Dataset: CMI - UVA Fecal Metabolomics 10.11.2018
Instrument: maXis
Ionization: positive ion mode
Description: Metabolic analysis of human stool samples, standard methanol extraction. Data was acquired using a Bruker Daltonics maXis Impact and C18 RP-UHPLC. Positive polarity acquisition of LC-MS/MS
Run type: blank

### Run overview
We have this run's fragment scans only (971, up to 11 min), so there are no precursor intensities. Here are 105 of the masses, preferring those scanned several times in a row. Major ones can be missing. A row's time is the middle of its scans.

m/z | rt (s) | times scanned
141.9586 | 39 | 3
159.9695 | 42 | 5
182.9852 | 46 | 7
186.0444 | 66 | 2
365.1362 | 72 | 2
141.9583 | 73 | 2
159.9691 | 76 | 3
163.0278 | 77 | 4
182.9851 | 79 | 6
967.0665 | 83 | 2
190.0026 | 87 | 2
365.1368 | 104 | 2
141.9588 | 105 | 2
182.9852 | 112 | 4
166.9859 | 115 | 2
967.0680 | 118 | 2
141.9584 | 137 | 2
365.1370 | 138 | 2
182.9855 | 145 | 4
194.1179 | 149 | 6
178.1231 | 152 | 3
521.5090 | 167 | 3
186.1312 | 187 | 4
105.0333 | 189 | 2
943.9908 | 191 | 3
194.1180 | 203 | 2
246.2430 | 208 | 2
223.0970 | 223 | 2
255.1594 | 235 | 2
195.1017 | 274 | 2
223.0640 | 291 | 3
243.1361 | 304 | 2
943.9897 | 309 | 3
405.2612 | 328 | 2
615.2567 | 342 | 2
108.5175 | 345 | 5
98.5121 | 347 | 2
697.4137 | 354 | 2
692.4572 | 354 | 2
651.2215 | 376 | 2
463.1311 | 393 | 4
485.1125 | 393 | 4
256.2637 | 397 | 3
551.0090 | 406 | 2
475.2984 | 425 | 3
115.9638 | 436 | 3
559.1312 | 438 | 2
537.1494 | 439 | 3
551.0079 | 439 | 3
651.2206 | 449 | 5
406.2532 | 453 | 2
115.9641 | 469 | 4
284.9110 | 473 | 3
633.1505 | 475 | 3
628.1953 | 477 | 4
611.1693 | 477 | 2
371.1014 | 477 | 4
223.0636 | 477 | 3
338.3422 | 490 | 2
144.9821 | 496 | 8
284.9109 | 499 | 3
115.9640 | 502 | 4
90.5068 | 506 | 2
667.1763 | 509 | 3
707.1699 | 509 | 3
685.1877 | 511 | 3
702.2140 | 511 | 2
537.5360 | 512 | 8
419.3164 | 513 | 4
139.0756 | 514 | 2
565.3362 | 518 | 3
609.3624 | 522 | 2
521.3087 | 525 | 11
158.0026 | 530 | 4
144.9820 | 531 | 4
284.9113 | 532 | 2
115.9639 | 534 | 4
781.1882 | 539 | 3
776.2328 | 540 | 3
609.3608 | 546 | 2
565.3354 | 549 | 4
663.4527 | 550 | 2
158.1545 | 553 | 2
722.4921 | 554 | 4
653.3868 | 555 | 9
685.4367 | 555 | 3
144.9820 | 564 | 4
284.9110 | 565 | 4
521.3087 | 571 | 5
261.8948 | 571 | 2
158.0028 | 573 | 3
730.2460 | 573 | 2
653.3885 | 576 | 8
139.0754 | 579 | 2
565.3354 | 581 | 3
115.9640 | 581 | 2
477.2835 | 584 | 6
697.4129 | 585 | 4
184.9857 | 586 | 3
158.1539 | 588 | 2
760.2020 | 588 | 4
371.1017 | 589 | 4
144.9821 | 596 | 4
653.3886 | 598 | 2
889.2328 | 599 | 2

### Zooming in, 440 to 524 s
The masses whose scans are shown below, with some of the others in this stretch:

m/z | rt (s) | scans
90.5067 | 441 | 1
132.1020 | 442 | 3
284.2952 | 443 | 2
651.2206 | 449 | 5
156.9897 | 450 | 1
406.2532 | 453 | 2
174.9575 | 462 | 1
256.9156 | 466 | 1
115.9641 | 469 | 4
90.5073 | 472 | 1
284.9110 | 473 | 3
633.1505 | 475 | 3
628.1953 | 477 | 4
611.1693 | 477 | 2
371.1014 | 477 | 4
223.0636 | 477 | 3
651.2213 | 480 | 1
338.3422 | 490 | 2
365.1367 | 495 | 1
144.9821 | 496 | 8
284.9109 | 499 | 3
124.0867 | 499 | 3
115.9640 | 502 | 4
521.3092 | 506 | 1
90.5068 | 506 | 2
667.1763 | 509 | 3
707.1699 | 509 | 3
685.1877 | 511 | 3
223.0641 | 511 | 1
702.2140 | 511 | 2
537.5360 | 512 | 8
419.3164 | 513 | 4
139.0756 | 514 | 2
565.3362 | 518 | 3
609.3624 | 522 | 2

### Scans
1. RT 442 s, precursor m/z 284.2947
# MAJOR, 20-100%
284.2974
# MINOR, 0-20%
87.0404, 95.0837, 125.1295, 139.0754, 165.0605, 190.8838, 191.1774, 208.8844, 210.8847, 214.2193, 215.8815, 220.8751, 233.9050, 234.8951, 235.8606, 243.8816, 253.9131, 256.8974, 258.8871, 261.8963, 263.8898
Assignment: Ion formula probably C18H38NO+.

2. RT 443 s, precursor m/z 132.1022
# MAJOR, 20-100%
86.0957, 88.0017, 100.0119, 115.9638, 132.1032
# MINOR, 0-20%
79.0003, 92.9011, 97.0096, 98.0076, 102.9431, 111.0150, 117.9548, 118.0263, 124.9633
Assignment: Ion formula C6H14NO2+; adduct and structure open. This scan alone may not settle the call. Much of the strong signal is not assigned to this ion.

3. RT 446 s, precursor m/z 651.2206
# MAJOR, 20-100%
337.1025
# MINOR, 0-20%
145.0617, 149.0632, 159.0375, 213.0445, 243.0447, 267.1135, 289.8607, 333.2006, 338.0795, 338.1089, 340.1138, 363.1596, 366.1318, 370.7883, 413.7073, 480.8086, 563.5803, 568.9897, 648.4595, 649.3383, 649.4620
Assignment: Ion formula probably C36H36NaO10+. (p = 0.54)

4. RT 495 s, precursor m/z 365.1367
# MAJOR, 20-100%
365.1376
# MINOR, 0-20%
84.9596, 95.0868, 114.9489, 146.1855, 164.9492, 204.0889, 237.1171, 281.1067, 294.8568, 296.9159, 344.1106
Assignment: Ion formula C20H22NaO5+; adduct and structure open. This ion alone may not settle the call.

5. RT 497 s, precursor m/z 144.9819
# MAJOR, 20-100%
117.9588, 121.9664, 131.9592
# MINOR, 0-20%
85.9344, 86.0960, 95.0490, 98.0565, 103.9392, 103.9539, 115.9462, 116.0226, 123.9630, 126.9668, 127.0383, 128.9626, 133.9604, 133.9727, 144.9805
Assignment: Likely inorganic or metal-containing ion. (p = 0.80)

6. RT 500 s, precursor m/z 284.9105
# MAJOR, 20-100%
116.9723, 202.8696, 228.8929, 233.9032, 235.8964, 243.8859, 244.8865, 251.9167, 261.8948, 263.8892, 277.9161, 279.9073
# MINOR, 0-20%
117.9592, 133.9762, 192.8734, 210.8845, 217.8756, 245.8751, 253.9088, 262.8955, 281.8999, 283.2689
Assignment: Likely inorganic or metal-containing ion. This scan alone may not settle the call. (p = 0.53)

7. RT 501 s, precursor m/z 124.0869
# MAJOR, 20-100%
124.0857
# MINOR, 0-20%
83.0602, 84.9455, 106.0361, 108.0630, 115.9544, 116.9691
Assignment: Ion formula probably C6H10N3+.

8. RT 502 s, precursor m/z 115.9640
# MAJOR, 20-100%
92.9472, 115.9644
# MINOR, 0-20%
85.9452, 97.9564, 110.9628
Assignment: Likely inorganic or metal-containing ion. This scan alone may not settle the call. (p = 0.78)

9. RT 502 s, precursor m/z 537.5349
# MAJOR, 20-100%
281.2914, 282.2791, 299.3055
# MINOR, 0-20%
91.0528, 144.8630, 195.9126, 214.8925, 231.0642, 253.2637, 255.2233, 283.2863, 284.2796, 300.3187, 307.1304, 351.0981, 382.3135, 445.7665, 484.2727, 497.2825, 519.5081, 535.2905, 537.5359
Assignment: Ion C34H69N2O2+, likely [M+H]+ of C34H68N2O2; structure open. This scan alone may not settle the call. (p = 0.76).
Peak assignments: 253.2637 C16H33N2+ | 282.2791 C18H36NO+ | 299.3055 C18H39N2O+ | 537.5359 C34H69N2O2+ precursor
Ranked candidates for C34H68N2O2 [M+H]+: 0.28 N-[2-(hexadecanoylamino)ethyl]hexadecanamide, CCCCCCCCCCCCCCCC(=O)NCCNC(=O)CCCCCCCCCCCCCCC | 0.03 2-hexyl-N-[2-(2-hexyldecanoylamino)ethyl]decanamide, CCCCCCCCC(CCCCCC)C(=O)NCCNC(=O)C(CCCCCC)CCCCCCCC | 0.69 something else

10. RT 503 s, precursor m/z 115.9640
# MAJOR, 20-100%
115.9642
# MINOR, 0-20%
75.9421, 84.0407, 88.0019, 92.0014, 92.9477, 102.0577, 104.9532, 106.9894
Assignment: Likely inorganic or metal-containing ion. This scan alone may not settle the call. (p = 0.73)

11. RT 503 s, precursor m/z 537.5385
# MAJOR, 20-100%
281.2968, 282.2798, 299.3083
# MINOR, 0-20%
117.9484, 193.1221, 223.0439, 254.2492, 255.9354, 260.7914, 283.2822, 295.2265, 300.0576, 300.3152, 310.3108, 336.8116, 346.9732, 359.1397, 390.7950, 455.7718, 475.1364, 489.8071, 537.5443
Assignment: Tentatively N-[2-(hexadecanoylamino)ethyl]hexadecanamide, CCCCCCCCCCCCCCCC(=O)NCCNC(=O)CCCCCCCCCCCCCCC or a related isomer (C34H68N2O2, [M+H]+). (p = 0.64). Class: Fatty Acyls.
Peak assignments: 193.1221 C12H17O2+ | 254.2492 C16H32NO+ | 281.2968 C18H37N2+ | 282.2798 C18H36NO+ | 299.3083 C18H39N2O+ | 310.3108 C20H40NO+

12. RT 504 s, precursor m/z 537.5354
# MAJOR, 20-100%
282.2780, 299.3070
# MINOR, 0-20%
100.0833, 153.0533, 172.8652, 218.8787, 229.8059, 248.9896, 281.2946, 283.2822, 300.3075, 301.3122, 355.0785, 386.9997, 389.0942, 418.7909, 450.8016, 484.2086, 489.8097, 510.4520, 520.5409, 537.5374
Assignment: Ion C34H69N2O2+, likely [M+H]+ of C34H68N2O2; structure open. This scan alone may not settle the call. (p = 0.76).
Peak assignments: 281.2946 C18H37N2+ | 282.2780 C18H36NO+ | 299.3070 C18H39N2O+ | 537.5374 C34H69N2O2+ precursor
Ranked candidates for C34H68N2O2 [M+H]+: 0.28 N-[2-(hexadecanoylamino)ethyl]hexadecanamide, CCCCCCCCCCCCCCCC(=O)NCCNC(=O)CCCCCCCCCCCCCCC | 0.03 2-hexyl-N-[2-(2-hexyldecanoylamino)ethyl]decanamide, CCCCCCCCC(CCCCCC)C(=O)NCCNC(=O)C(CCCCCC)CCCCCCCC | 0.69 something else

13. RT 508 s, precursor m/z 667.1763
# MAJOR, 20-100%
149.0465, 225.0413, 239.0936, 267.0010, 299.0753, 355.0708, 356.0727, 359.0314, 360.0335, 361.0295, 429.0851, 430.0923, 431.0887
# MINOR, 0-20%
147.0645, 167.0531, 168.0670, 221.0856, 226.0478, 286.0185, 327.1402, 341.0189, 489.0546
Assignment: Likely siloxane background ion. (p = 0.95)

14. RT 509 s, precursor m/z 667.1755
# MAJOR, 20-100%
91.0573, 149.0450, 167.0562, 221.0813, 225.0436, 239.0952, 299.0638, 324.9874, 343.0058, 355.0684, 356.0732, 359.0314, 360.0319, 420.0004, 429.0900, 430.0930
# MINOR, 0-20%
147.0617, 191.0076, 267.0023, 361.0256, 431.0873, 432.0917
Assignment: Likely siloxane background ion. (p = 0.95)

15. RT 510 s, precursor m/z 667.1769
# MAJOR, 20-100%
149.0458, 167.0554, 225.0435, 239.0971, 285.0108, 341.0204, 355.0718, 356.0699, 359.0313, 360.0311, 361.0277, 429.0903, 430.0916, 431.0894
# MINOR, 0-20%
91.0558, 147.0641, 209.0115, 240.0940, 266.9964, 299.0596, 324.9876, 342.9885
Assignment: Likely siloxane background ion. (p = 0.95)

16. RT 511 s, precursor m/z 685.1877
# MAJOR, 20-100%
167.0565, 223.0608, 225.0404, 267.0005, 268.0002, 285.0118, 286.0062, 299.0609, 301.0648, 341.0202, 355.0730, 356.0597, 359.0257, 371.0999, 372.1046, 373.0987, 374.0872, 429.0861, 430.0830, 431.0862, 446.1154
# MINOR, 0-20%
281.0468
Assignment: Likely siloxane background ion. (p = 0.95)

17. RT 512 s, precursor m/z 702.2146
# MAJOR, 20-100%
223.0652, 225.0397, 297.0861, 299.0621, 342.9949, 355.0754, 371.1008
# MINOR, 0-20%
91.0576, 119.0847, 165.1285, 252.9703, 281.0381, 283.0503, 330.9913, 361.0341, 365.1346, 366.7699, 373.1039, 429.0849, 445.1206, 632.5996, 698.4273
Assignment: Likely siloxane background ion. This scan alone may not settle the call. (p = 0.89)

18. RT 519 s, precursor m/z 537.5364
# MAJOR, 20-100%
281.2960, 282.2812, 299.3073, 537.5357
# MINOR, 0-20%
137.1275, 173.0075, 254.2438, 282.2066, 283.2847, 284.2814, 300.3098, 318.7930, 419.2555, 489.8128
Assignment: Tentatively N-[2-(hexadecanoylamino)ethyl]hexadecanamide, CCCCCCCCCCCCCCCC(=O)NCCNC(=O)CCCCCCCCCCCCCCC or a related isomer (C34H68N2O2, [M+H]+). (p = 0.68). Class: Fatty Acyls.
Peak assignments: 281.2960 C18H37N2+ | 282.2812 C18H36NO+ | 299.3073 C18H39N2O+ | 537.5357 C34H69N2O2+ precursor

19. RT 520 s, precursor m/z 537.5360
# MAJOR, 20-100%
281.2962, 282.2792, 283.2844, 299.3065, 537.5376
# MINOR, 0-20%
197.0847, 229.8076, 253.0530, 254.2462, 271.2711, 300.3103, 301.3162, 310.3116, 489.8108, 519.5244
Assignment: Tentatively N-[2-(hexadecanoylamino)ethyl]hexadecanamide, CCCCCCCCCCCCCCCC(=O)NCCNC(=O)CCCCCCCCCCCCCCC or a related isomer (C34H68N2O2, [M+H]+). (p = 0.68). Class: Fatty Acyls.
Peak assignments: 281.2962 C18H37N2+ | 282.2792 C18H36NO+ | 299.3065 C18H39N2O+ | 537.5376 C34H69N2O2+ precursor

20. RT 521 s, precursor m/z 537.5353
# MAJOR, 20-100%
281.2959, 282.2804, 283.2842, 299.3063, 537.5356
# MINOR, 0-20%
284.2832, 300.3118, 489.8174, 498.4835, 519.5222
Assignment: Tentatively N-[2-(hexadecanoylamino)ethyl]hexadecanamide, CCCCCCCCCCCCCCCC(=O)NCCNC(=O)CCCCCCCCCCCCCCC or a related isomer (C34H68N2O2, [M+H]+). (p = 0.68). Class: Fatty Acyls.
Peak assignments: 281.2959 C18H37N2+ | 282.2804 C18H36NO+ | 299.3063 C18H39N2O+ | 537.5356 C34H69N2O2+ precursor

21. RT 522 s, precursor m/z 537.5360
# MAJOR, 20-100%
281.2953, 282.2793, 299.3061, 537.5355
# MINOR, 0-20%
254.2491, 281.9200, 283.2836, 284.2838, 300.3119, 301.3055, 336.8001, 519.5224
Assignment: Tentatively N-[2-(hexadecanoylamino)ethyl]hexadecanamide, CCCCCCCCCCCCCCCC(=O)NCCNC(=O)CCCCCCCCCCCCCCC or a related isomer (C34H68N2O2, [M+H]+). (p = 0.68). Class: Fatty Acyls.
Peak assignments: 281.2953 C18H37N2+ | 282.2793 C18H36NO+ | 299.3061 C18H39N2O+ | 537.5355 C34H69N2O2+ precursor

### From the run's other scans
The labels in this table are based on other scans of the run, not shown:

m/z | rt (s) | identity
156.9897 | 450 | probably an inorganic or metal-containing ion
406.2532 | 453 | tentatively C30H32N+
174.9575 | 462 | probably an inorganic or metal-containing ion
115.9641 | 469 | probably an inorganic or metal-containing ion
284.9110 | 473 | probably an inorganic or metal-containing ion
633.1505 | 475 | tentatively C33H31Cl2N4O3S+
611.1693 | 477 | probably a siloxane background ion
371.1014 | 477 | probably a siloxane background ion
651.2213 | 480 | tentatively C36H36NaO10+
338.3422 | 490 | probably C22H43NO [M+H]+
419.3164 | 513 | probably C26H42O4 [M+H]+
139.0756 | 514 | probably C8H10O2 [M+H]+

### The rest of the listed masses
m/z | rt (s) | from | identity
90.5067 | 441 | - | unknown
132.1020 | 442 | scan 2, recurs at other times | probably C6H14NO2+ (the spectrum may be mixed) (perhaps background, or a peak's tail)
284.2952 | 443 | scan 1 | tentatively C18H38NO+
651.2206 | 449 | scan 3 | tentatively C36H36NaO10+
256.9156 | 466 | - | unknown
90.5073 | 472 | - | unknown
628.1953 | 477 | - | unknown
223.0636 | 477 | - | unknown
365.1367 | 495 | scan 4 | probably C20H22NaO5+
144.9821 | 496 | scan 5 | probably an inorganic or metal-containing ion
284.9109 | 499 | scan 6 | probably an inorganic or metal-containing ion
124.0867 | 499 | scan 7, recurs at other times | tentatively C6H10N3+ (perhaps background, or a peak's tail)
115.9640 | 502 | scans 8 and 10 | probably an inorganic or metal-containing ion
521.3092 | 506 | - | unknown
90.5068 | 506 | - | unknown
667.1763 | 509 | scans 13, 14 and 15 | probably a siloxane background ion
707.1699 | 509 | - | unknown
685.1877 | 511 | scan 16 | probably a siloxane background ion
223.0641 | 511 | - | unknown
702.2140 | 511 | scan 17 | probably a siloxane background ion
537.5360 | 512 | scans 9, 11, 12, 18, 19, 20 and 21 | tentatively N-[2-(hexadecanoylamino)ethyl]hexadecanamide or an isomer, C34H68N2O2 [M+H]+, usually a lab contaminant
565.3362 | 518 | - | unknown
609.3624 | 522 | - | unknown